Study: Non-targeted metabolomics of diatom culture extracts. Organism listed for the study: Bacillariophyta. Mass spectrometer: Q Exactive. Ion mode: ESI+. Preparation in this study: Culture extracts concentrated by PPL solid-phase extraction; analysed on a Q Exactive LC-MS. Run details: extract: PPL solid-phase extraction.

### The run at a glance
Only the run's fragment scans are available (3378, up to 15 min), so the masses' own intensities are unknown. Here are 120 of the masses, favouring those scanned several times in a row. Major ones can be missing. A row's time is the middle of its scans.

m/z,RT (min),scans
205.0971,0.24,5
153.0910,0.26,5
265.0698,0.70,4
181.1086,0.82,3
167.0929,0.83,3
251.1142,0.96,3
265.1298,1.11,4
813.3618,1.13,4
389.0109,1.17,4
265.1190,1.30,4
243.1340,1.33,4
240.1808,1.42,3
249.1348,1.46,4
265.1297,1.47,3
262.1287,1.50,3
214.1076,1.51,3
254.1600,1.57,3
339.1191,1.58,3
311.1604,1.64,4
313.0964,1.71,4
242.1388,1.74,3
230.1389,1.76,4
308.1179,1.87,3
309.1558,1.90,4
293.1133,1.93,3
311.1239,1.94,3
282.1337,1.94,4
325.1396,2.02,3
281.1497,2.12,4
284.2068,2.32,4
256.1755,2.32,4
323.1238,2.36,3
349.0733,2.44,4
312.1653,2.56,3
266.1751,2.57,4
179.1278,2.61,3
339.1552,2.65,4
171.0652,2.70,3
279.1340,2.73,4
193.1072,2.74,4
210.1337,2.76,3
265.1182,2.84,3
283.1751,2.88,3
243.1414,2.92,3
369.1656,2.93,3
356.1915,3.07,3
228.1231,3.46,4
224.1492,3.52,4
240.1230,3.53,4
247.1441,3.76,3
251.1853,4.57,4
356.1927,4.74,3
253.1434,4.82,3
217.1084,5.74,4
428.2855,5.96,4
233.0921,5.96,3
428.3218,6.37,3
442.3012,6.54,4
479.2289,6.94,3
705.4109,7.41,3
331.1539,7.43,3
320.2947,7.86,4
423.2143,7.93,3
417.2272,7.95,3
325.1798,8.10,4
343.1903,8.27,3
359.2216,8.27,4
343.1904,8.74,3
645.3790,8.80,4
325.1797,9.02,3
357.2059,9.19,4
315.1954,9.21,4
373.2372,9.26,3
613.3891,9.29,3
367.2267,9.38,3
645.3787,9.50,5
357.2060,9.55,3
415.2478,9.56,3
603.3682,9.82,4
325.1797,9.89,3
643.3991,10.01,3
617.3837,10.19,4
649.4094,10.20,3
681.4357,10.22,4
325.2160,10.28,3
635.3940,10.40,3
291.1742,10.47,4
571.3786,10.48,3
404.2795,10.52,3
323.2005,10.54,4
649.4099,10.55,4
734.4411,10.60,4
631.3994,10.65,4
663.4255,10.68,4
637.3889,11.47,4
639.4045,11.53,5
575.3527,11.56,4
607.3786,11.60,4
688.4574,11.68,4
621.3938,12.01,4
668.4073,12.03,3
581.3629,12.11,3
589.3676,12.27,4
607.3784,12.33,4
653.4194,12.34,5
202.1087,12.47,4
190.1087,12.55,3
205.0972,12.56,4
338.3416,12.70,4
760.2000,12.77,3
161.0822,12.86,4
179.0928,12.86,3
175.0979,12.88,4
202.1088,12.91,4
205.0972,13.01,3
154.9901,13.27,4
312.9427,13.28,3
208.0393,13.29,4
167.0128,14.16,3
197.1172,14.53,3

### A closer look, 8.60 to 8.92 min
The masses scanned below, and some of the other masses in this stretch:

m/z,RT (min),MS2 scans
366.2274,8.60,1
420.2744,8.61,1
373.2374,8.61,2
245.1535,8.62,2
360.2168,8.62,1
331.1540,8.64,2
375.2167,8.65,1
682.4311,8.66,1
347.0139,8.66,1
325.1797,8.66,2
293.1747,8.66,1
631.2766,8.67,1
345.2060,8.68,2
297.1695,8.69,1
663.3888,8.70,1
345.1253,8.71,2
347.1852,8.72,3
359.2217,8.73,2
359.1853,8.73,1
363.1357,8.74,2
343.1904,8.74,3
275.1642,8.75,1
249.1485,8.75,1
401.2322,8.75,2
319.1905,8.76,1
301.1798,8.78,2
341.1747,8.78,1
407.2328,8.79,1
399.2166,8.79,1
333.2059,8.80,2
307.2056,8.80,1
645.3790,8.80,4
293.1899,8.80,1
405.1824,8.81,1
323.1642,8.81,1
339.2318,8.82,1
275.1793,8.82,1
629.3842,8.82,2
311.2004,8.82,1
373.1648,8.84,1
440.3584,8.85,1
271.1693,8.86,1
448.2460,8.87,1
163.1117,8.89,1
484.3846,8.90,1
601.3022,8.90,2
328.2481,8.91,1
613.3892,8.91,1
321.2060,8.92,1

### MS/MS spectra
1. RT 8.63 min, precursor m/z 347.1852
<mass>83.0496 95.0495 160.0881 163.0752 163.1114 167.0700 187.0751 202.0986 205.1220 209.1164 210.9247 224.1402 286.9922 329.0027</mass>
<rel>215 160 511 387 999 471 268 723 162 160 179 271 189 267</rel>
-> Ion formula C20H27O5+; adduct and structure open. (p = 1.00).
Peak formulas, by exact mass: 83.0496 C5H7O+ | 95.0495 C6H7O+ | 160.0881 C11H12O+• | 163.0752 C10H11O2+ | 163.1114 C11H15O+ | 167.0700 C9H11O3+ | 187.0751 C12H11O2+ | 202.0986 C13H14O2+• | 205.1220 C13H17O2+ | 209.1164 C12H17O3+ | 224.1402 C13H20O3+•

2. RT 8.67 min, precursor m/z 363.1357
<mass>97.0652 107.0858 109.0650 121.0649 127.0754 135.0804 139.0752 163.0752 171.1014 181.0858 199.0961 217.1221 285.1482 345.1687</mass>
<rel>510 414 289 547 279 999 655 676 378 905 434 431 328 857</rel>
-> Tentative composition C21H24KO3+. This ion alone may not settle the call. (p = 0.73).
Peak formulas, by exact mass: 97.0652 C6H9O+ | 107.0858 C8H11+ | 109.0650 C7H9O+ | 121.0649 C8H9O+ | 127.0754 C7H11O2+ | 139.0752 C8H11O2+ | 163.0752 C10H11O2+ | 171.1014 C9H15O3+ | 181.0858 C10H13O3+ | 217.1221 C14H17O2+ | 285.1482 C18H21O3+ (loss of C3H3K)

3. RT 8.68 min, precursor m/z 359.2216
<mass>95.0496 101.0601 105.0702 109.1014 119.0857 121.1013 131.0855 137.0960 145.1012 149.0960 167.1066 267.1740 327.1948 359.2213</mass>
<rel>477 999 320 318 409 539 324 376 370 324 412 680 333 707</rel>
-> Ion formula C22H31O4+; adduct and structure open. (p = 1.00).
Peak formulas, by exact mass: 95.0496 C6H7O+ | 101.0601 C5H9O2+ | 105.0702 C8H9+ | 109.1014 C8H13+ | 119.0857 C9H11+ | 131.0855 C10H11+ | 137.0960 C9H13O+ | 167.1066 C10H15O2+ | 267.1740 C19H23O+ (loss of C3H8O3) | 327.1948 C21H27O3+ (loss of CH4O) | 359.2213 precursor

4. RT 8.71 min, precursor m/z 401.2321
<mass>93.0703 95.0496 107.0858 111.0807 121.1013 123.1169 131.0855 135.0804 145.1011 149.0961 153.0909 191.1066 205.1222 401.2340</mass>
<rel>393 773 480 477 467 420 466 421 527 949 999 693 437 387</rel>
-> Likely formula C24H32O5 ([M+H]+, ion C24H33O5+). (p = 0.87).
Peak formulas, by exact mass: 93.0703 C7H9+ | 95.0496 C6H7O+ | 107.0858 C8H11+ | 111.0807 C7H11O+ | 123.1169 C9H15+ | 131.0855 C10H11+ | 153.0909 C9H13O2+ | 191.1066 C12H15O2+ | 205.1222 C13H17O2+ | 401.2340 precursor

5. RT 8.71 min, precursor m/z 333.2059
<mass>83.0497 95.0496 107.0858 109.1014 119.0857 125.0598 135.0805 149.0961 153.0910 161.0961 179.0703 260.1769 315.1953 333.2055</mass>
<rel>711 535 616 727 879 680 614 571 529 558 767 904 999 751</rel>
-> Ion formula C20H29O4+; adduct and structure open. (p = 1.00).
Peak formulas, by exact mass: 83.0497 C5H7O+ | 95.0496 C6H7O+ | 107.0858 C8H11+ | 109.1014 C8H13+ | 119.0857 C9H11+ | 125.0598 C7H9O2+ | 153.0910 C9H13O2+ | 161.0961 C11H13O+ | 179.0703 C10H11O3+ | 260.1769 C17H24O2+• | 315.1953 C20H27O3+ (loss of H2O) | 333.2055 precursor

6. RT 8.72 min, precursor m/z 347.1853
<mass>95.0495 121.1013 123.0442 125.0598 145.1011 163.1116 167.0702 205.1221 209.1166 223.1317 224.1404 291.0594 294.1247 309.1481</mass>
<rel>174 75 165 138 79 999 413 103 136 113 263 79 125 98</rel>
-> Ion formula C20H27O5+; adduct and structure open. (p = 1.00).
Peak formulas, by exact mass: 95.0495 C6H7O+ | 123.0442 C7H7O2+ | 125.0598 C7H9O2+ | 163.1116 C11H15O+ | 167.0702 C9H11O3+ | 205.1221 C13H17O2+ | 209.1166 C12H17O3+ | 224.1404 C13H20O3+•

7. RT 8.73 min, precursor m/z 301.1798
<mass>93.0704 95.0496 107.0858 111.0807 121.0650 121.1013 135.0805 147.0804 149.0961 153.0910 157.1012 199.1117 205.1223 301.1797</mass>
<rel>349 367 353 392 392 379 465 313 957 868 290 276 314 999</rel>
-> Ion formula C19H25O3+; adduct and structure open. (p = 1.00).
Peak formulas, by exact mass: 93.0704 C7H9+ | 95.0496 C6H7O+ | 107.0858 C8H11+ | 111.0807 C7H11O+ | 121.0650 C8H9O+ | 147.0804 C10H11O+ | 153.0910 C9H13O2+ | 157.1012 C12H13+ | 199.1117 C14H15O+ | 205.1223 C13H17O2+ (loss of C6H8O) | 301.1797 precursor

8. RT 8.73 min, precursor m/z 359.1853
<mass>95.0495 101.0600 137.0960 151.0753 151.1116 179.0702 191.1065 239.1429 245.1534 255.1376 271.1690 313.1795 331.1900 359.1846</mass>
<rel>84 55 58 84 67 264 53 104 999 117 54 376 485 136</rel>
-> Ion formula C21H27O5+; adduct and structure open. (p = 1.00).
Peak formulas, by exact mass: 95.0495 C6H7O+ | 101.0600 C5H9O2+ | 137.0960 C9H13O+ | 151.0753 C9H11O2+ | 151.1116 C10H15O+ | 179.0702 C10H11O3+ | 191.1065 C12H15O2+ | 239.1429 C17H19O+ | 245.1534 C16H21O2+ | 255.1376 C17H19O2+ | 271.1690 C18H23O2+ (loss of C3H4O3) | 313.1795 C20H25O3+ (loss of CH2O2) | 331.1900 C20H27O4+ (loss of CO) | 359.1846 precursor

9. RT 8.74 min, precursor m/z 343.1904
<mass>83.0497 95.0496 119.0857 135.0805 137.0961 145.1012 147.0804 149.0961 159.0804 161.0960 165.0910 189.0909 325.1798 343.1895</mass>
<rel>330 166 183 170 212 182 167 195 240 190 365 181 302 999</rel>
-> Ion formula C21H27O4+; adduct and structure open. (p = 1.00).
Peak formulas, by exact mass: 83.0497 C5H7O+ | 95.0496 C6H7O+ | 119.0857 C9H11+ | 137.0961 C9H13O+ | 147.0804 C10H11O+ | 159.0804 C11H11O+ | 161.0960 C11H13O+ | 165.0910 C10H13O2+ | 189.0909 C12H13O2+ | 325.1798 C21H25O3+ (loss of H2O) | 343.1895 precursor

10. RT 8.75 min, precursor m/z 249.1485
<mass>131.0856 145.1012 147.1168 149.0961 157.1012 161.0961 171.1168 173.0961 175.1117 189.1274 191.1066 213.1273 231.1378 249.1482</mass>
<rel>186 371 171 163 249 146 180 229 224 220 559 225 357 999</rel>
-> Tentative composition C15H21O3+. May be an in-source fragment. (p = 0.79).
Peak formulas, by exact mass: 131.0856 C10H11+ | 147.1168 C11H15+ | 157.1012 C12H13+ (loss of C3H8O3) | 161.0961 C11H13O+ (loss of C4H8O2) | 171.1168 C13H15+ (loss of C2H6O3) | 173.0961 C12H13O+ (loss of C3H8O2) | 175.1117 C12H15O+ (loss of C3H6O2) | 189.1274 C13H17O+ (loss of C2H4O2) | 191.1066 C12H15O2+ (loss of C3H6O) | 213.1273 C15H17O+ (loss of 2 H2O) | 231.1378 C15H19O2+ (loss of H2O) | 249.1482 precursor

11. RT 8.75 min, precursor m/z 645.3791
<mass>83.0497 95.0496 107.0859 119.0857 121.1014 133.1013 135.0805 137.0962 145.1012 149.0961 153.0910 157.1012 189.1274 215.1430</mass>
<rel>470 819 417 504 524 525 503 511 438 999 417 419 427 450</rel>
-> Tentative composition C40H53O7+. (p = 0.53).
Peak formulas, by exact mass: 83.0497 C5H7O+ | 95.0496 C6H7O+ | 107.0859 C8H11+ | 119.0857 C9H11+ | 137.0962 C9H13O+ | 153.0910 C9H13O2+ | 157.1012 C12H13+ | 189.1274 C13H17O+ | 215.1430 C15H19O+

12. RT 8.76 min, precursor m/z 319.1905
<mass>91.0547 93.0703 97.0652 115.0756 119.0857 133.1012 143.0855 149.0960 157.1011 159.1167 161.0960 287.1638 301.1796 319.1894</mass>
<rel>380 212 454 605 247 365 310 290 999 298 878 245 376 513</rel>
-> Ion formula C19H27O4+; adduct and structure open. (p = 1.00).
Peak formulas, by exact mass: 91.0547 C7H7+ | 93.0703 C7H9+ | 97.0652 C6H9O+ | 115.0756 C6H11O2+ | 119.0857 C9H11+ | 143.0855 C11H11+ | 157.1011 C12H13+ | 159.1167 C12H15+ | 161.0960 C11H13O+ | 287.1638 C18H23O3+ (loss of CH4O) | 301.1796 C19H25O3+ (loss of H2O) | 319.1894 precursor

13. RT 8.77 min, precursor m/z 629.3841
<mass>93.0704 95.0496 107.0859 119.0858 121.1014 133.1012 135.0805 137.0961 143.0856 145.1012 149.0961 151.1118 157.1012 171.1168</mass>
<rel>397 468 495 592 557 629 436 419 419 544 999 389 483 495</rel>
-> Likely formula C40H52O6 ([M+H]+, ion C40H53O6+). (p = 0.93). Class: Prenol lipids.
Peak formulas, by exact mass: 93.0704 C7H9+ | 95.0496 C6H7O+ | 107.0859 C8H11+ | 119.0858 C9H11+ | 137.0961 C9H13O+ | 143.0856 C11H11+ | 151.1118 C10H15O+ | 157.1012 C12H13+ | 171.1168 C13H15+

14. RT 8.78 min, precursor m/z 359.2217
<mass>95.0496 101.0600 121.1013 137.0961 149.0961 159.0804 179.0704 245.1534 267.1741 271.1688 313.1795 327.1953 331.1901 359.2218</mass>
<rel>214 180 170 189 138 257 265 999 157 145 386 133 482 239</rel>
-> Ion formula C22H31O4+; adduct and structure open. (p = 1.00).
Peak formulas, by exact mass: 95.0496 C6H7O+ | 101.0600 C5H9O2+ | 137.0961 C9H13O+ | 159.0804 C11H11O+ | 179.0704 C10H11O3+ | 245.1534 C16H21O2+ | 267.1741 C19H23O+ (loss of C3H8O3) | 271.1688 C18H23O2+ (loss of C4H8O2) | 313.1795 C20H25O3+ (loss of C2H6O) | 327.1953 C21H27O3+ (loss of CH4O) | 331.1901 C20H27O4+ (loss of C2H4) | 359.2218 precursor

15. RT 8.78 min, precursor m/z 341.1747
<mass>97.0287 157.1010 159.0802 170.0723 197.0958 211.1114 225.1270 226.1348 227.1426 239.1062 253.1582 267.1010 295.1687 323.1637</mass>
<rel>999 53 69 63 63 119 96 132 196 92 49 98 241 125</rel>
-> Ion formula C21H25O4+; adduct and structure open. (p = 1.00).
Peak formulas, by exact mass: 97.0287 C5H5O2+ | 157.1010 C12H13+ | 159.0802 C11H11O+ | 197.0958 C14H13O+ | 211.1114 C15H15O+ | 225.1270 C16H17O+ | 226.1348 C16H18O+• | 227.1426 C16H19O+ | 239.1062 C16H15O2+ | 253.1582 C18H21O+ (loss of C3H4O3) | 267.1010 C17H15O3+ (loss of C4H10O) | 295.1687 C20H23O2+ (loss of CH2O2) | 323.1637 C21H23O3+ (loss of H2O)

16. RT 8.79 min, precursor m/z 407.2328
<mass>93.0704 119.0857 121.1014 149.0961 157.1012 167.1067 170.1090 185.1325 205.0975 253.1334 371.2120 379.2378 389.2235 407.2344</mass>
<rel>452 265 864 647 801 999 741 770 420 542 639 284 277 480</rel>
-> Formula only (level 4): C25H30N2O3, [M+H]+.
Peak formulas, by exact mass: 93.0704 C7H9+ | 119.0857 C9H11+ | 157.1012 C12H13+ | 167.1067 C10H15O2+ | 170.1090 C13H14+• | 185.1325 C14H17+ | 205.0975 C11H13N2O2+ | 253.1334 C16H17N2O+ | 371.2120 C25H27N2O+ (loss of 2 H2O) | 379.2378 C24H31N2O2+ (loss of CO) | 389.2235 C25H29N2O2+ (loss of H2O) | 407.2344 precursor

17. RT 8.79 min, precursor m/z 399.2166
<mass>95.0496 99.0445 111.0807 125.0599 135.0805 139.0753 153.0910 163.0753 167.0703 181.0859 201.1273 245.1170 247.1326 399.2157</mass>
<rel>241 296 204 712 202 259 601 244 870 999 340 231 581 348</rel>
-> Ion formula C24H31O5+; adduct and structure open. (p = 1.00).
Peak formulas, by exact mass: 95.0496 C6H7O+ | 99.0445 C5H7O2+ | 111.0807 C7H11O+ | 125.0599 C7H9O2+ | 139.0753 C8H11O2+ | 153.0910 C9H13O2+ | 163.0753 C10H11O2+ | 167.0703 C9H11O3+ | 181.0859 C10H13O3+ | 201.1273 C14H17O+ | 245.1170 C15H17O3+ | 247.1326 C15H19O3+ | 399.2157 precursor

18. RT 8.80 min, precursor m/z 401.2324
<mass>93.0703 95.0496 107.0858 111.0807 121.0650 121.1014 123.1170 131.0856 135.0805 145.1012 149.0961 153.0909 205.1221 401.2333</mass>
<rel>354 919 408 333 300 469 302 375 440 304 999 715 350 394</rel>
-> Likely formula C24H32O5 ([M+H]+, ion C24H33O5+). (p = 0.95).
Peak formulas, by exact mass: 93.0703 C7H9+ | 95.0496 C6H7O+ | 107.0858 C8H11+ | 111.0807 C7H11O+ | 121.0650 C8H9O+ | 123.1170 C9H15+ | 131.0856 C10H11+ | 153.0909 C9H13O2+ | 205.1221 C13H17O2+ | 401.2333 precursor

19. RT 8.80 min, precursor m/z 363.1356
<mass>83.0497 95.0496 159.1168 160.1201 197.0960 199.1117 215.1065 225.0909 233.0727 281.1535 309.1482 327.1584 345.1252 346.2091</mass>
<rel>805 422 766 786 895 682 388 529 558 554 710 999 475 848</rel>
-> Reads as calcium adduct ion (CaC17H25NO5+). (p = 0.60)

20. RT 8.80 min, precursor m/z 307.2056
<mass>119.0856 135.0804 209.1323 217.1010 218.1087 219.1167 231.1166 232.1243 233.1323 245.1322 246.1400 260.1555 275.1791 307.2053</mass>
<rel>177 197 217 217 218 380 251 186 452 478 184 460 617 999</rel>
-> Tentative composition C22H27O+. (p = 0.75).
Peak formulas, by exact mass: 119.0856 C9H11+ | 209.1323 C16H17+ (loss of C6H10O) | 218.1087 C17H14+• | 219.1167 C17H15+ (loss of C5H12O) | 232.1243 C18H16+• | 233.1323 C18H17+ (loss of C4H10O) | 245.1322 C19H17+ | 246.1400 C19H18+• | 260.1555 C20H20+• | 275.1791 C21H23+ (loss of CH4O) | 307.2053 precursor

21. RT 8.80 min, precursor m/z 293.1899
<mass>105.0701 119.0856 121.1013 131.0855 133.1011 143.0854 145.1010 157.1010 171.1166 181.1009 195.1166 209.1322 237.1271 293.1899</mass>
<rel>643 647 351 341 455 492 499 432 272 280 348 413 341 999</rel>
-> Tentative composition C21H25O+. (p = 0.84).
Peak formulas, by exact mass: 105.0701 C8H9+ | 119.0856 C9H11+ | 131.0855 C10H11+ | 143.0854 C11H11+ | 157.1010 C12H13+ | 171.1166 C13H15+ | 181.1009 C14H13+ | 195.1166 C15H15+ (loss of C6H10O) | 209.1322 C16H17+ (loss of C5H8O) | 237.1271 C17H17O+ (loss of C4H8) | 293.1899 precursor

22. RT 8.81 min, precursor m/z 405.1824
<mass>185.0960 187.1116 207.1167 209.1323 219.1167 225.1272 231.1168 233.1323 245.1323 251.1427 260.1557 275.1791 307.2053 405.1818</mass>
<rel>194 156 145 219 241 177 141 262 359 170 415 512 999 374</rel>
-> Reads as calcium adduct ion (CaC17H34N2O4Cl+). (p = 0.65)

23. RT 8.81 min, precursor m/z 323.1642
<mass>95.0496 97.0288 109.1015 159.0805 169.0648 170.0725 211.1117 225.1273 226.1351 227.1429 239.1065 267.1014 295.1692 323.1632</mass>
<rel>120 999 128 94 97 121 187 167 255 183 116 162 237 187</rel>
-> Tentative composition C21H23O3+. (p = 0.82).
Peak formulas, by exact mass: 95.0496 C6H7O+ | 97.0288 C5H5O2+ | 109.1015 C8H13+ | 159.0805 C11H11O+ | 169.0648 C12H9O+ | 170.0725 C12H10O+• | 211.1117 C15H15O+ | 225.1273 C16H17O+ (loss of C5H6O2) | 226.1351 C16H18O+• | 227.1429 C16H19O+ (loss of C5H4O2) | 239.1065 C16H15O2+ (loss of C5H8O) | 267.1014 C17H15O3+ (loss of C4H8) | 295.1692 C20H23O2+ (loss of CO) | 323.1632 precursor

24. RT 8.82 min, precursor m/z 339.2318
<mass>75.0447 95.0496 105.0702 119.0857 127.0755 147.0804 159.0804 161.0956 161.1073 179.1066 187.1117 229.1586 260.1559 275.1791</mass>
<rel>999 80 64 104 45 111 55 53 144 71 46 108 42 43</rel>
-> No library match. No formula scored well. Small ions: 161.1073 C10H13N2+, 119.0857 C9H11+, 105.0702 C8H9+, 95.0496 C6H7O+.

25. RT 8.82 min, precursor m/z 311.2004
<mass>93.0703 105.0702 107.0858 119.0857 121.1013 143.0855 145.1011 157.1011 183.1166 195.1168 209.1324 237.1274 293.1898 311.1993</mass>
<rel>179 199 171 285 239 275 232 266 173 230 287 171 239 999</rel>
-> Ion formula C21H27O2+; adduct and structure open. (p = 1.00).
Peak formulas, by exact mass: 93.0703 C7H9+ | 105.0702 C8H9+ | 107.0858 C8H11+ | 119.0857 C9H11+ | 143.0855 C11H11+ | 157.1011 C12H13+ | 183.1166 C14H15+ | 195.1168 C15H15+ | 209.1324 C16H17+ | 237.1274 C17H17O+ (loss of C4H10O) | 293.1898 C21H25O+ (loss of H2O) | 311.1993 precursor

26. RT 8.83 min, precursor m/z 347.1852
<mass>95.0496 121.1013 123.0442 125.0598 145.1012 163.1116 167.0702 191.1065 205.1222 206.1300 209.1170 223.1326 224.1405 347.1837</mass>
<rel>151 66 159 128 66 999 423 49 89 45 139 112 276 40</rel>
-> Ion formula C20H27O5+; adduct and structure open. (p = 1.00).
Peak formulas, by exact mass: 95.0496 C6H7O+ | 123.0442 C7H7O2+ | 125.0598 C7H9O2+ | 163.1116 C11H15O+ | 167.0702 C9H11O3+ | 191.1065 C12H15O2+ | 205.1222 C13H17O2+ | 209.1170 C12H17O3+ | 223.1326 C13H19O3+ | 224.1405 C13H20O3+• | 347.1837 precursor

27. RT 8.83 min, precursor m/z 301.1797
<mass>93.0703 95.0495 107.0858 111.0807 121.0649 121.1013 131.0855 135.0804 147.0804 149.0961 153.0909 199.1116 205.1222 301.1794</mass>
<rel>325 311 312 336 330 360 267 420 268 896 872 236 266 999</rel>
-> Ion formula C19H25O3+; adduct and structure open. (p = 1.00).
Peak formulas, by exact mass: 93.0703 C7H9+ | 95.0495 C6H7O+ | 107.0858 C8H11+ | 111.0807 C7H11O+ | 121.0649 C8H9O+ | 131.0855 C10H11+ | 147.0804 C10H11O+ | 153.0909 C9H13O2+ | 199.1116 C14H15O+ | 205.1222 C13H17O2+ (loss of C6H8O) | 301.1794 precursor

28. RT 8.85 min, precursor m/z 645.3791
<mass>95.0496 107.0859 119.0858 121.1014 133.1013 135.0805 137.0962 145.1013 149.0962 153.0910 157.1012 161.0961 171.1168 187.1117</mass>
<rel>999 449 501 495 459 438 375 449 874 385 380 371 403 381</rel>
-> Tentative composition C40H53O7+. (p = 0.53).
Peak formulas, by exact mass: 95.0496 C6H7O+ | 107.0859 C8H11+ | 119.0858 C9H11+ | 137.0962 C9H13O+ | 153.0910 C9H13O2+ | 157.1012 C12H13+ | 161.0961 C11H13O+ | 171.1168 C13H15+ | 187.1117 C13H15O+

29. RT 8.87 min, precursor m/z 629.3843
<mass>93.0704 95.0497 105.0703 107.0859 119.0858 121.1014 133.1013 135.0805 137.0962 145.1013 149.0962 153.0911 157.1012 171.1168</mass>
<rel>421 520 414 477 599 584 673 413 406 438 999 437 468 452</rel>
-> Ion formula C40H53O6+; adduct and structure open. (p = 0.97). Class: Prenol lipids.
Peak formulas, by exact mass: 93.0704 C7H9+ | 95.0497 C6H7O+ | 105.0703 C8H9+ | 107.0859 C8H11+ | 119.0858 C9H11+ | 137.0962 C9H13O+ | 153.0911 C9H13O2+ | 157.1012 C12H13+ | 171.1168 C13H15+

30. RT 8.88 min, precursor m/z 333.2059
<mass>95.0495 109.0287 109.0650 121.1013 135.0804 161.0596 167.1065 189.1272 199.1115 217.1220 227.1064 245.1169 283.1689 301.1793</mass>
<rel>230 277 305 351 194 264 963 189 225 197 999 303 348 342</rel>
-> Ion formula C20H29O4+; adduct and structure open. (p = 1.00).
Peak formulas, by exact mass: 95.0495 C6H7O+ | 109.0287 C6H5O2+ | 109.0650 C7H9O+ | 161.0596 C10H9O2+ | 167.1065 C10H15O2+ | 189.1272 C13H17O+ | 199.1115 C14H15O+ | 217.1220 C14H17O2+ | 245.1169 C15H17O3+ (loss of C5H12O) | 283.1689 C19H23O2+ | 301.1793 C19H25O3+ (loss of CH4O)

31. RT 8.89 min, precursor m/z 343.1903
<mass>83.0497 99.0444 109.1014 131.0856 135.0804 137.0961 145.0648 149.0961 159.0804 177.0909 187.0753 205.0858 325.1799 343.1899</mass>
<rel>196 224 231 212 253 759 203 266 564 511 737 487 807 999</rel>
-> Ion formula C21H27O4+; adduct and structure open. (p = 1.00).
Peak formulas, by exact mass: 83.0497 C5H7O+ | 99.0444 C5H7O2+ | 109.1014 C8H13+ | 131.0856 C10H11+ | 137.0961 C9H13O+ | 145.0648 C10H9O+ | 159.0804 C11H11O+ | 177.0909 C11H13O2+ | 187.0753 C12H11O2+ | 205.0858 C12H13O3+ | 325.1799 C21H25O3+ (loss of H2O) | 343.1899 precursor

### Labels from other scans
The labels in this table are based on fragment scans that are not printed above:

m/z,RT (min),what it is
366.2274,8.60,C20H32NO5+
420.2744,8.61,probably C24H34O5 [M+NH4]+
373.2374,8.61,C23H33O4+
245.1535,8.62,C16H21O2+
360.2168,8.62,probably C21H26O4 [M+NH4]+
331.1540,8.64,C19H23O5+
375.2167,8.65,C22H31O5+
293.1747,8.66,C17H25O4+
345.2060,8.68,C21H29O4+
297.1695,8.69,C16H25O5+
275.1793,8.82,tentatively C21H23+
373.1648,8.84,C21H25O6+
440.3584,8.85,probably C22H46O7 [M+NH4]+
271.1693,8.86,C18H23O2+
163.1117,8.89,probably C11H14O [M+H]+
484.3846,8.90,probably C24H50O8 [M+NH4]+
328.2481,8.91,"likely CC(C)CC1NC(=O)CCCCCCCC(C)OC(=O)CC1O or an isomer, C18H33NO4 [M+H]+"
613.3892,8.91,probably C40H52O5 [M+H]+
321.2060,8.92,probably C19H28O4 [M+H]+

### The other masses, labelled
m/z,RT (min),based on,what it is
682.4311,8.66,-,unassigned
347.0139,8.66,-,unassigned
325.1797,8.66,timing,probably [M+H-H2O]+ of the molecule that gives 360.2168 (C21H26O4)
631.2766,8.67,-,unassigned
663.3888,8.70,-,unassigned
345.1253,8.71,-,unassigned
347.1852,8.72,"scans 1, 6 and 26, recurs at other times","C20H27O5+ (perhaps background, or a peak's tail)"
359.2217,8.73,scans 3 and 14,C22H31O4+
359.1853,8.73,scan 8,C21H27O5+
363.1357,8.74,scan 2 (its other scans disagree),tentatively C21H24KO3+
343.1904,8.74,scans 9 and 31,C21H27O4+
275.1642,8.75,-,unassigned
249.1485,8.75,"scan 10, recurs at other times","tentatively C15H21O3+ (perhaps background, or a peak's tail)"
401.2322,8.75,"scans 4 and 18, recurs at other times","probably C24H32O5 [M+H]+ (perhaps background, or a peak's tail)"
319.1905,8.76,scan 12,C19H27O4+
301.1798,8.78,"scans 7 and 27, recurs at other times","C19H25O3+ (perhaps background, or a peak's tail)"
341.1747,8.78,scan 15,C21H25O4+
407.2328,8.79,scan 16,probably C25H30N2O3 [M+H]+
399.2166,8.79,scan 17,C24H31O5+
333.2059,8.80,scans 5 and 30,C20H29O4+
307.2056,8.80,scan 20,tentatively C22H27O+
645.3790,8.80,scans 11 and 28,tentatively C40H53O7+
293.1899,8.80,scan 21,tentatively C21H25O+
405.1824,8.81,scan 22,probably a calcium adduct ion
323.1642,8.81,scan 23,tentatively C21H23O3+
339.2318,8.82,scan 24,unassigned
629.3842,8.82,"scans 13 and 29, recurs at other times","probably C40H52O6 [M+H]+ (perhaps background, or a peak's tail)"
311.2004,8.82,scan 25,C21H27O2+
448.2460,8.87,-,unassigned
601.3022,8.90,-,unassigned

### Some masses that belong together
- At 8.62 min, 2 masses probably come from one molecule, C21H26O4: 360.2168 [M+NH4]+ and 325.1797 [M+H-H2O]+.